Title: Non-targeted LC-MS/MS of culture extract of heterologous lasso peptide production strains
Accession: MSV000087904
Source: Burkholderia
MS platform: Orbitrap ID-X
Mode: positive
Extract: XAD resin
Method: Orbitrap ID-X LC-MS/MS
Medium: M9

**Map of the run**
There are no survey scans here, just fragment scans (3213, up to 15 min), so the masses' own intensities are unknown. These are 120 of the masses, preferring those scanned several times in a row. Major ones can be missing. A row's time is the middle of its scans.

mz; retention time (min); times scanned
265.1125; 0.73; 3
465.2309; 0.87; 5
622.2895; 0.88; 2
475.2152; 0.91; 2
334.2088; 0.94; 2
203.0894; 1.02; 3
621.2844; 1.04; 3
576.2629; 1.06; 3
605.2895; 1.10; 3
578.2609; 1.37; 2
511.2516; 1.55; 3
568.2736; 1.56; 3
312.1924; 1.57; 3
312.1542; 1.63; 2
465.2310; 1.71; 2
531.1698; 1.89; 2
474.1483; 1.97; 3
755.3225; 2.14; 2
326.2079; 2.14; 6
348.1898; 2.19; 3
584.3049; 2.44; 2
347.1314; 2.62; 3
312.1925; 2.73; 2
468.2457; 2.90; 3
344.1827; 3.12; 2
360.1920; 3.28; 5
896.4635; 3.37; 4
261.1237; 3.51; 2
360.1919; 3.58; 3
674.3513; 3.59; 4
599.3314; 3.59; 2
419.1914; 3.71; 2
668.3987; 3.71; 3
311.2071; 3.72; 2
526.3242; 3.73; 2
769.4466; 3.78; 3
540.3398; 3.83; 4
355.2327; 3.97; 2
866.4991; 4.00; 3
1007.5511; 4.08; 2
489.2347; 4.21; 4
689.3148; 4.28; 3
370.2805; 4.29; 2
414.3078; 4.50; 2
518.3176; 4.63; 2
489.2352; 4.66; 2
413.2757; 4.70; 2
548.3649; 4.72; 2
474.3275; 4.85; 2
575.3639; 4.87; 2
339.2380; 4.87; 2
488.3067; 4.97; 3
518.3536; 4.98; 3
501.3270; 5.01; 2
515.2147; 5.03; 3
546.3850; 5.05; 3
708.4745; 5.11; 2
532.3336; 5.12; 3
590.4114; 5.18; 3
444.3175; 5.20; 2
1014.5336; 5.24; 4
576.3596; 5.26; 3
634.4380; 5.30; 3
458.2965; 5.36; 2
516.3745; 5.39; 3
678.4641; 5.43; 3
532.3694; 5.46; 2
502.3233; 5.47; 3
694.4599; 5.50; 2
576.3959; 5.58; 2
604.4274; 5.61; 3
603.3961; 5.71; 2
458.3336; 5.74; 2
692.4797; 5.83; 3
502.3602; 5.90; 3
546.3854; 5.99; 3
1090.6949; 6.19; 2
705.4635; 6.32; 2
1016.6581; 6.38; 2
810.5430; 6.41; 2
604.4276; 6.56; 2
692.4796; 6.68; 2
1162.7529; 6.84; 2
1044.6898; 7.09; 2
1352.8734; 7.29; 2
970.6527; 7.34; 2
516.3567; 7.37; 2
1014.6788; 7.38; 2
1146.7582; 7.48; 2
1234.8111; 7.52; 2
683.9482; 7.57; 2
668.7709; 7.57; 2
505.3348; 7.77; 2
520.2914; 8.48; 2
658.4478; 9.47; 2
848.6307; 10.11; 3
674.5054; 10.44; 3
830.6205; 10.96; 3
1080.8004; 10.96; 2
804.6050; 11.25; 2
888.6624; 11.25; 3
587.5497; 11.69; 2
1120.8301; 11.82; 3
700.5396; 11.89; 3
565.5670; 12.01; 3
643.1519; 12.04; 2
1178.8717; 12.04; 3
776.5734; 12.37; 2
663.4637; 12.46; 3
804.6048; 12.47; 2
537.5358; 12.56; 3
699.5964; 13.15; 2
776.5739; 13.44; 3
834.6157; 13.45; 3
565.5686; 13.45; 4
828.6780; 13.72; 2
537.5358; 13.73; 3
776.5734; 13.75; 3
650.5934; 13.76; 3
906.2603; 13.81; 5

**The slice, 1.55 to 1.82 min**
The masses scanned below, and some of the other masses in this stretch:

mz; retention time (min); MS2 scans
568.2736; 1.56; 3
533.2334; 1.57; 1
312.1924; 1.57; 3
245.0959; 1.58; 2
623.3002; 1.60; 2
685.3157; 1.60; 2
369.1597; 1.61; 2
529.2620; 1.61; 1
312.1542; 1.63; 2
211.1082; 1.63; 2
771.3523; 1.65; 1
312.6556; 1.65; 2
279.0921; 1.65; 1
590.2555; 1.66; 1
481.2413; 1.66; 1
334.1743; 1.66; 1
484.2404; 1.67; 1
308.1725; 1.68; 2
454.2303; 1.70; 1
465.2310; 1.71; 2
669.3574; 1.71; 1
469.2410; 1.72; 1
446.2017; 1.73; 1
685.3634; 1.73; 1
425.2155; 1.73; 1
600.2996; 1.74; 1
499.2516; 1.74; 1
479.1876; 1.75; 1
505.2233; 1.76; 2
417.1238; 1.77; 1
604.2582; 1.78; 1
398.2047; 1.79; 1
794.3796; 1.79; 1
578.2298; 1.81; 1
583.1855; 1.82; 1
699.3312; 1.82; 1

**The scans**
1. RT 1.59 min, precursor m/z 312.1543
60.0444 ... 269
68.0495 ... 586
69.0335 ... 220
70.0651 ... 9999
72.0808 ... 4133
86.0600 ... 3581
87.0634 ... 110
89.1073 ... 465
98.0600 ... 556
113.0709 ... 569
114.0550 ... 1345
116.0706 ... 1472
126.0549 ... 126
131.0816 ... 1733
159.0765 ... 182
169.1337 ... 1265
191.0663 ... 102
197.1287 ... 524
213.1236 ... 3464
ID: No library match. Formula: undetermined. By mass alone: 169.1337 C9H17N2O+, 131.0816 C5H11N2O2+, 116.0706 C5H10NO2+, 114.0550 C5H8NO2+, 113.0709 C5H9N2O+, 98.0600 C5H8NO+, 86.0600 C4H8NO+, 72.0808 C4H10N+, 70.0651 C4H8N+, 68.0495 C4H6N+. Commonly read as 70.0651 (proline immonium), though other structures fit.

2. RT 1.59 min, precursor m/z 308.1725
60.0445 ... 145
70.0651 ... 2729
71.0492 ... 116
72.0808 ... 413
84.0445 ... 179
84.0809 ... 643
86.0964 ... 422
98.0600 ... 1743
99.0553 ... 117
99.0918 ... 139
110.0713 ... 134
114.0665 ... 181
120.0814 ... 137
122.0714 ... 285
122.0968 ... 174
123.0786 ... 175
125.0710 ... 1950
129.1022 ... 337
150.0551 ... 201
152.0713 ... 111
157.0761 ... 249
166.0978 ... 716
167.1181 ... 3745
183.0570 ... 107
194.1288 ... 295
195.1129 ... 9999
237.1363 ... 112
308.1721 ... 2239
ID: Likely formula C14H21N5O3 ([M+H]+, ion C14H22N5O3+).
Peak formulas, by exact mass: 308.1721 C14H22N5O3+ precursor | 195.1129 C10H15N2O2+ | 167.1181 C9H15N2O+ | 166.0978 C8H12N3O+ | 125.0710 C6H9N2O+ | 98.0600 C5H8NO+ | 86.0964 C5H12N+ | 84.0809 C5H10N+ | 72.0808 C4H10N+ | 70.0651 C4H8N+

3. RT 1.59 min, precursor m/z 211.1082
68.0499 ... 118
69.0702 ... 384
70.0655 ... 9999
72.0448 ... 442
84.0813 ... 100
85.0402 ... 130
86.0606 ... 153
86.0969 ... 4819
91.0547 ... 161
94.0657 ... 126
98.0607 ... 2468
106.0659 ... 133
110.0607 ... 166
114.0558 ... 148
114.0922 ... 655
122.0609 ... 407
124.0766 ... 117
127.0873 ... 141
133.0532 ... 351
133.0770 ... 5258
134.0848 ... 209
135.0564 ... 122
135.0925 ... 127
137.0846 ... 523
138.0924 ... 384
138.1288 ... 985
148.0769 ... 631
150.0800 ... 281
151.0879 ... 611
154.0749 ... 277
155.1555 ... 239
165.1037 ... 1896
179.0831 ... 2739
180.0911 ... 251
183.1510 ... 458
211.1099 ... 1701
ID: Likely formula C10H14N2O3 ([M+H]+, ion C10H15N2O3+). This scan alone may not settle the call.
Peak formulas, by exact mass: 211.1099 C10H15N2O3+ precursor | 122.0609 C7H8NO+ | 114.0922 C6H12NO+ | 98.0607 C5H8NO+ | 86.0969 C5H12N+ | 72.0448 C3H6NO+ | 70.0655 C4H8N+
Candidates for C10H14N2O3 [M+H]+, with the chance of each: 0.32 Cyclic-Pro-hyp, O=C1C2CC(O)CN2C(=O)C2CCCN12 | 0.68 not listed

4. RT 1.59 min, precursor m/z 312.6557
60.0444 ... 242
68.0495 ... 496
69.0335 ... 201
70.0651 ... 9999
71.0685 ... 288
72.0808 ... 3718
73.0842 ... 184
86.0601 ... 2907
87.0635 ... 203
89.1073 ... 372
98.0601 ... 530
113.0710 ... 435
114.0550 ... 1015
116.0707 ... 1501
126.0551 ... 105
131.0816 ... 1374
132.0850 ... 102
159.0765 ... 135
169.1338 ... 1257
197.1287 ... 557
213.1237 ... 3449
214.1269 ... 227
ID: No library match. Formula: undetermined. By mass alone: 98.0601 C5H8NO+, 86.0601 C4H8NO+, 72.0808 C4H10N+, 70.0651 C4H8N+. Commonly read as 70.0651 (proline immonium), though other structures fit.

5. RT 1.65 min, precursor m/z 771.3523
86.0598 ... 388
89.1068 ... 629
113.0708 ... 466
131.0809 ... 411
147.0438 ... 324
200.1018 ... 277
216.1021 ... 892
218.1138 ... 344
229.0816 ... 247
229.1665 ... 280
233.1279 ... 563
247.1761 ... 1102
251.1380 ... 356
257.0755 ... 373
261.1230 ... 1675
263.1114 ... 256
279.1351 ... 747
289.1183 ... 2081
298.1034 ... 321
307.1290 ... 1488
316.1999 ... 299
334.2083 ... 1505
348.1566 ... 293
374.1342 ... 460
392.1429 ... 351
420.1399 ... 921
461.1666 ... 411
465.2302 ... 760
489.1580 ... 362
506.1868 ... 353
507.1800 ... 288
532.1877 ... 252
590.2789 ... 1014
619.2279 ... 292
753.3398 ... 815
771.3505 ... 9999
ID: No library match. Formula: undetermined. Precursor loses H2O to 753.3398. By mass alone: 113.0708 C5H9N2O+, 89.1068 C4H13N2+, 86.0598 C4H8NO+.

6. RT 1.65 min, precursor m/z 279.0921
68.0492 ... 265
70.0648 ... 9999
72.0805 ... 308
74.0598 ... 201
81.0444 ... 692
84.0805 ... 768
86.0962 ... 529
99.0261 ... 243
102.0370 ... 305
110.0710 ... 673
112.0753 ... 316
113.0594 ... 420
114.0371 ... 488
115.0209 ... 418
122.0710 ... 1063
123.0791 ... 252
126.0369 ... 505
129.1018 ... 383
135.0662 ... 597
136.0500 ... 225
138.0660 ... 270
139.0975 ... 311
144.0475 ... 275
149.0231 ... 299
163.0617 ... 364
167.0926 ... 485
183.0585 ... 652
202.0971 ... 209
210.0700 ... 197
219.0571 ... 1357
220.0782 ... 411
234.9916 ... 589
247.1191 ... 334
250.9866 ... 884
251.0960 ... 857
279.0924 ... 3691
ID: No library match. Candidate ion formulas, none certain: C12H15N4O2S+ 0.53. If right, neutral C12H14N4O2S, [M+H]+. If C12H15N4O2S+: peaks explained: 251.0960 C11H15N4OS+, 183.0585 C8H11N2OS+, 167.0926 C7H11N4O+, 135.0662 C6H7N4+, 126.0369 C6H8NS+, 122.0710 C6H8N3+, 115.0209 C5H7OS+, 114.0371 C5H8NS+, 113.0594 C6H9O2+, 110.0710 C5H8N3+, 84.0805 C5H10N+, 81.0444 C4H5N2+, 70.0648 C4H8N+.

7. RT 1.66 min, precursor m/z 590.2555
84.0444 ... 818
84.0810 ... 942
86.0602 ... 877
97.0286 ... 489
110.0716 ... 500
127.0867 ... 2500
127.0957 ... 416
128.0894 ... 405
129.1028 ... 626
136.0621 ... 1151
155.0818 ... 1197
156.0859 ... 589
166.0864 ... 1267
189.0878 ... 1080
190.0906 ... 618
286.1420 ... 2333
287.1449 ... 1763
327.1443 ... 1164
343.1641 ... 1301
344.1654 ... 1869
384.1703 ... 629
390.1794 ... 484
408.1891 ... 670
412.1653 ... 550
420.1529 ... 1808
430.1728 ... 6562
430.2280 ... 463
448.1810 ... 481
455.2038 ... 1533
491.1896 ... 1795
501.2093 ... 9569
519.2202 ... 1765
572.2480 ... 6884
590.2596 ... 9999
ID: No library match. Formula: undetermined. By mass alone: 166.0864 C9H12NO2+, 155.0818 C7H11N2O2+, 136.0621 C5H6N5+, 129.1028 C6H13N2O+, 127.0867 C6H11N2O+, 110.0716 C5H8N3+, 97.0286 C5H5O2+, 86.0602 C4H8NO+, 84.0810 C5H10N+, 84.0444 C4H6NO+.

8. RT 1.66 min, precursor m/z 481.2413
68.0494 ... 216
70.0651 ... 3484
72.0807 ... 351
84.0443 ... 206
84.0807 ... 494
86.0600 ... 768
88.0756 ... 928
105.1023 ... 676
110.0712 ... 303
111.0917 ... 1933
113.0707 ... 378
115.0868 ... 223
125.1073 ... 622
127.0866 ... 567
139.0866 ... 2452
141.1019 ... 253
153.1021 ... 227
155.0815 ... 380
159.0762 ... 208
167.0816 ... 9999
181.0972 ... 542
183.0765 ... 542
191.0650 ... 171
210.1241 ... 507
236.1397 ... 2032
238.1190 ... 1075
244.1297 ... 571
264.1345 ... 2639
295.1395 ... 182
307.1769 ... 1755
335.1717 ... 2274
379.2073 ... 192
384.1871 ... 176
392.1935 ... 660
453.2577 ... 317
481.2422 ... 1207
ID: Ion formula probably C21H33N6O7+. This scan alone may not settle the call.
Peak formulas, by exact mass: 481.2422 C21H33N6O7+ precursor | 392.1935 C18H26N5O5+ | 335.1717 C16H23N4O4+ | 307.1769 C15H23N4O3+ | 264.1345 C13H18N3O3+ | 244.1297 C10H18N3O4+ | 238.1190 C11H16N3O3+ | 236.1397 C12H18N3O2+ | 210.1241 C10H16N3O2+ | 183.0765 C8H11N2O3+ | 181.0972 C9H13N2O2+ | 167.0816 C8H11N2O2+ | 139.0866 C7H11N2O+ | 127.0866 C6H11N2O+ | 125.1073 C7H13N2+ | 111.0917 C6H11N2+ | 105.1023 C4H13N2O+ | 88.0756 C4H10NO+ | 86.0600 C4H8NO+ | 84.0807 C5H10N+ | 70.0651 C4H8N+

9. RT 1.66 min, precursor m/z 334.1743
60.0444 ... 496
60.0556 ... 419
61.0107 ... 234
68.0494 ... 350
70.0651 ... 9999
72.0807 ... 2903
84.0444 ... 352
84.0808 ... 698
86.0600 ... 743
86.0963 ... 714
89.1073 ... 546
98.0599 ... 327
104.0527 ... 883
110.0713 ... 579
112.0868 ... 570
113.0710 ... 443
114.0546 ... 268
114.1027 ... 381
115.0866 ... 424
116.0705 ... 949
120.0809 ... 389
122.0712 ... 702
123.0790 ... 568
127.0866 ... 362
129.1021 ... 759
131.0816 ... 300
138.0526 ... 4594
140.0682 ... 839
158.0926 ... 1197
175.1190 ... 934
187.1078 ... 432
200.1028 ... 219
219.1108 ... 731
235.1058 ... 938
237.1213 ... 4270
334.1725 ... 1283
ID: [M+Na]+ of C15H25N3O4; a weak lead is Val-pro-pro, CC(C)C(N)C(=O)N1CCCC1C(=O)N1CCCC1C(=O)O or something close to it.
Peak formulas, by exact mass: 334.1725 C15H25N3NaO4+ precursor | 237.1213 C10H18N2NaO3+ | 235.1058 C10H16N2NaO3+ | 219.1108 C10H16N2NaO2+ | 187.1078 C8H15N2O3+ | 158.0926 C6H12N3O2+ | 140.0682 C5H11NNaO2+ | 138.0526 C5H9NNaO2+ | 129.1021 C6H13N2O+ | 122.0712 C6H8N3+ | 116.0705 C5H10NO2+ | 115.0866 C5H11N2O+ | 113.0710 C5H9N2O+ | 112.0868 C5H10N3+ | 110.0713 C5H8N3+ | 89.1073 C4H13N2+ | 86.0963 C5H12N+ | 86.0600 C4H8NO+ | 84.0808 C5H10N+ | 72.0807 C4H10N+ | 70.0651 C4H8N+ | 60.0444 C2H6NO+

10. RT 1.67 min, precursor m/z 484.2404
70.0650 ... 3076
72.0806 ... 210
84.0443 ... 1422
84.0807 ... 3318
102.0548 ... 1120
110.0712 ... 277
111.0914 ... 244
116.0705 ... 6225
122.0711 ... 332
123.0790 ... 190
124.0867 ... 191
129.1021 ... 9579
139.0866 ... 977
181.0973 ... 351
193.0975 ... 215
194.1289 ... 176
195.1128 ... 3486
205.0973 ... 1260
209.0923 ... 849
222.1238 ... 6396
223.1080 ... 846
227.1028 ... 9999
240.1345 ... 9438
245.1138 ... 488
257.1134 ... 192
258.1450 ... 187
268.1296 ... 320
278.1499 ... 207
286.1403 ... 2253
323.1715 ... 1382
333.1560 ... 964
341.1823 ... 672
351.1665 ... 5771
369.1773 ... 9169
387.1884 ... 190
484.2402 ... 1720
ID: Likely formula C21H33N5O8 ([M+H]+, ion C21H34N5O8+).
Peak formulas, by exact mass: 484.2402 C21H34N5O8+ precursor | 369.1773 C16H25N4O6+ | 351.1665 C16H23N4O5+ | 341.1823 C15H25N4O5+ | 333.1560 C16H21N4O4+ | 323.1715 C15H23N4O4+ | 286.1403 C12H20N3O5+ | 245.1138 C10H17N2O5+ | 240.1345 C11H18N3O3+ | 227.1028 C10H15N2O4+ | 223.1080 C11H15N2O3+ | 222.1238 C11H16N3O2+ | 209.0923 C10H13N2O3+ | 205.0973 C11H13N2O2+ | 195.1128 C10H15N2O2+ | 139.0866 C7H11N2O+ | 129.1021 C6H13N2O+ | 116.0705 C5H10NO2+ | 102.0548 C4H8NO2+ | 84.0807 C5H10N+ | 84.0443 C4H6NO+ | 70.0650 C4H8N+
Candidates, with the chance of each: 0.07 NCCCCC(NC(=O)C1CCC(=O)N1)C(=O)NC(CCC(=O)O)C(=O)N1CCCC1C(=O)O as [M+H]+ (in silico) | 0.05 NCCCCC(NC(=O)C(N)CCC(=O)O)C(=O)NC(CCC(=O)O)C(=O)N1CCCC1C(=O)O as [M+H-H2O]+ (in silico) | 0.88 not listed

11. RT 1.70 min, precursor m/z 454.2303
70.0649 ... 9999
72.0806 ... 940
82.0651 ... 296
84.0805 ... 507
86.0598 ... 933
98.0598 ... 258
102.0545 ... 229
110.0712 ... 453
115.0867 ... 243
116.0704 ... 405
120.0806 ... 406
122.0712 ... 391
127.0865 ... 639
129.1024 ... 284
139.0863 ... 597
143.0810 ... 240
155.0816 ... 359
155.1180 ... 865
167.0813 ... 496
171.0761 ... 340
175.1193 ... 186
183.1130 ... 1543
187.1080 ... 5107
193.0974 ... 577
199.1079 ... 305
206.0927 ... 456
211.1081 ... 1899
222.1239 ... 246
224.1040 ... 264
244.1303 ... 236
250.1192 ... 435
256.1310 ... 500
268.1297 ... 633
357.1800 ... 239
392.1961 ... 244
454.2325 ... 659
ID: Likely formula C20H31N5O7 ([M+H]+, ion C20H32N5O7+).
Peak formulas, by exact mass: 454.2325 C20H32N5O7+ precursor | 268.1297 C12H18N3O4+ | 250.1192 C12H16N3O3+ | 211.1081 C10H15N2O3+ | 206.0927 C10H12N3O2+ | 193.0974 C10H13N2O2+ | 187.1080 C8H15N2O3+ | 183.1130 C9H15N2O2+ | 167.0813 C8H11N2O2+ | 155.1180 C8H15N2O+ | 139.0863 C7H11N2O+ | 127.0865 C6H11N2O+ | 120.0806 C8H10N+ | 116.0704 C5H10NO2+ | 110.0712 C5H8N3+ | 86.0598 C4H8NO+ | 84.0805 C5H10N+ | 72.0806 C4H10N+ | 70.0649 C4H8N+

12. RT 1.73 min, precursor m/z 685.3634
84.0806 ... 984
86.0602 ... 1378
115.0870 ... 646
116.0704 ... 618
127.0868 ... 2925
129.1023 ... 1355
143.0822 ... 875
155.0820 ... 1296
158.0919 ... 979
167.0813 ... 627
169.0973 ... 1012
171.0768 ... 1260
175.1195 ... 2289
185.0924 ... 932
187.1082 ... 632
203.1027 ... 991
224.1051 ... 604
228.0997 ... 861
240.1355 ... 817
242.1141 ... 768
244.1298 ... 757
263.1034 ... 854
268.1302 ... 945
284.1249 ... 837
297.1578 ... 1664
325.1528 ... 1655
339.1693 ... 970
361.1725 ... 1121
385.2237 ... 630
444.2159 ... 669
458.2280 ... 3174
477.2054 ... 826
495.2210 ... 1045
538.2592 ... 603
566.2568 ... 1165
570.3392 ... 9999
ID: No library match. Formula: undetermined. By mass alone: 171.0768 C7H11N2O3+, 169.0973 C8H13N2O2+, 167.0813 C8H11N2O2+, 158.0919 C6H12N3O2+, 155.0820 C7H11N2O2+, 129.1023 C6H13N2O+, 127.0868 C6H11N2O+, 116.0704 C5H10NO2+, 115.0870 C5H11N2O+, 86.0602 C4H8NO+, 84.0806 C5H10N+.

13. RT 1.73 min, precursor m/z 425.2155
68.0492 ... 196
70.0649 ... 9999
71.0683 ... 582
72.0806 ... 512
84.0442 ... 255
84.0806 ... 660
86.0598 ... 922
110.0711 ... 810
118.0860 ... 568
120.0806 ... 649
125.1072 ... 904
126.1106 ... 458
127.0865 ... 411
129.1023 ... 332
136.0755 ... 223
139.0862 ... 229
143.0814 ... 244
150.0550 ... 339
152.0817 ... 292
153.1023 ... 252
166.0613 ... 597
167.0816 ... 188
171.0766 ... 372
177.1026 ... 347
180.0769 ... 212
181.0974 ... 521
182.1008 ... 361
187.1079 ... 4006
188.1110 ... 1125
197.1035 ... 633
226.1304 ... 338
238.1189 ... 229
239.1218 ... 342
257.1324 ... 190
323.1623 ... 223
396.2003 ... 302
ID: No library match. Candidate ion formulas, none certain: C18H29N6O6+ 0.09. By mass alone: 125.1072 C7H13N2+, 120.0806 C8H10N+, 118.0860 C5H12NO2+, 110.0711 C5H8N3+, 86.0598 C4H8NO+, 84.0806 C5H10N+, 72.0806 C4H10N+, 70.0649 C4H8N+. Commonly read as 70.0649 (proline immonium), though other structures fit.

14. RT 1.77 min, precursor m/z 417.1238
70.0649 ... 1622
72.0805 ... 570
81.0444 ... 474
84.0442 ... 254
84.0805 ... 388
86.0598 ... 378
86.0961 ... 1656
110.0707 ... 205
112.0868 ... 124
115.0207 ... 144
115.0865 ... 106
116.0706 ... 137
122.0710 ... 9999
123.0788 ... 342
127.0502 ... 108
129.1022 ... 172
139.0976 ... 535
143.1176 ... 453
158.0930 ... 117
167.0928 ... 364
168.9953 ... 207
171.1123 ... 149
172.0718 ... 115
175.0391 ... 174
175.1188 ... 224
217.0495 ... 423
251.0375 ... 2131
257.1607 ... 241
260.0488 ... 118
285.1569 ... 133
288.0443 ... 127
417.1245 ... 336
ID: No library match. Candidate ion formulas, none certain: C19H21N4O5S+ 0.56. If right, neutral C19H20N4O5S, [M+H]+. If C19H21N4O5S+: peaks explained: 251.0375 C12H11O4S+, 217.0495 C12H9O4+, 143.1176 C7H15N2O+, 139.0976 C6H11N4+, 122.0710 C6H8N3+, 86.0961 C5H12N+, 81.0444 C4H5N2+, 72.0805 C4H10N+, 70.0649 C4H8N+.

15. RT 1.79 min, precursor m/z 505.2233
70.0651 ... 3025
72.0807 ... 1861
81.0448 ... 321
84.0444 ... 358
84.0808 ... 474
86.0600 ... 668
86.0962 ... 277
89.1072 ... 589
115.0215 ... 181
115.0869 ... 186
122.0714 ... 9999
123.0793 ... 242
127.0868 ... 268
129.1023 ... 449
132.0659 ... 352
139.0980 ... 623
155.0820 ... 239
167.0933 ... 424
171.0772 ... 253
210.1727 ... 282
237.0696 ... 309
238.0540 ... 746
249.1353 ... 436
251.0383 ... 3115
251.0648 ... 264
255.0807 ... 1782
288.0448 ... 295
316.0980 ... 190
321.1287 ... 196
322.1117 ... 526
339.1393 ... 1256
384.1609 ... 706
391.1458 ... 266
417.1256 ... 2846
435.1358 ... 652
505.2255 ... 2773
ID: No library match. Candidate ion formulas, none certain: C23H33N6O5S+ 0.08. By mass alone: 139.0980 C6H11N4+, 122.0714 C6H8N3+, 89.1072 C4H13N2+, 86.0600 C4H8NO+, 72.0807 C4H10N+, 70.0651 C4H8N+. Commonly read as 70.0651 (proline immonium), though other structures fit.

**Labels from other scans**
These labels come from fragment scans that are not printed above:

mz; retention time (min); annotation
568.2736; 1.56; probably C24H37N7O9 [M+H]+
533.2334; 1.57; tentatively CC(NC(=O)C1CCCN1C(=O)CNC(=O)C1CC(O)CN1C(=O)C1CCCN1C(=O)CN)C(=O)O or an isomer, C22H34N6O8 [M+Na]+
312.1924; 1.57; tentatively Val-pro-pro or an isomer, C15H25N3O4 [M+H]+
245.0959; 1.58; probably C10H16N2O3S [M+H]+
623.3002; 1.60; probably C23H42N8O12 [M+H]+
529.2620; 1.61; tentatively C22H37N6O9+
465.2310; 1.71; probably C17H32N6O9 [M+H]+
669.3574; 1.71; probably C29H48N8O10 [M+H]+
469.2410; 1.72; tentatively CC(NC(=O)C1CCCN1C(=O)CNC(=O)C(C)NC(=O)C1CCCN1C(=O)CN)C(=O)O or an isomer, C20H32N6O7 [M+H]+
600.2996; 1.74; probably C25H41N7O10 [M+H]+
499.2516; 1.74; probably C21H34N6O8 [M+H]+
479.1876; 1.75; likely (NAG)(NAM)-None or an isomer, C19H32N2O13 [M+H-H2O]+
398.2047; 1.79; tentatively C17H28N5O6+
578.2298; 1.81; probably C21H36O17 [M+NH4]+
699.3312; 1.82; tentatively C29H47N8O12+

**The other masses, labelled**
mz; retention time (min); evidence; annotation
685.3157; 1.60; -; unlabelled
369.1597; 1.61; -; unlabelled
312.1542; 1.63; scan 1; unlabelled
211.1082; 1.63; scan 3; probably C10H14N2O3 [M+H]+
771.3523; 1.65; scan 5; unlabelled
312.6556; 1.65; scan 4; unlabelled
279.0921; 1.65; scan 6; unlabelled
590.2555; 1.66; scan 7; unlabelled
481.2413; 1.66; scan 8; tentatively C21H33N6O7+
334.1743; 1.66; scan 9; tentatively Val-pro-pro or an isomer, C15H25N3O4 [M+Na]+
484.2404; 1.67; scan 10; probably C21H33N5O8 [M+H]+
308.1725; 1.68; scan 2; probably C14H21N5O3 [M+H]+
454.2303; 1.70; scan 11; probably C20H31N5O7 [M+H]+
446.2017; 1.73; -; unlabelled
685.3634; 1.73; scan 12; unlabelled
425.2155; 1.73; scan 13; unlabelled
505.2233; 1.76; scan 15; unlabelled
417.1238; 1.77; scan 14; unlabelled
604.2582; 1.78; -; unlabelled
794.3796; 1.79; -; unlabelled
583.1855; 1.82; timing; probably [M+Na]+ of the molecule that gives 578.2298 (C21H36O17)

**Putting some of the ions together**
- At 1.81 min, 2 masses probably come from one molecule, C21H36O17: 578.2298 [M+NH4]+ and 583.1855 [M+Na]+.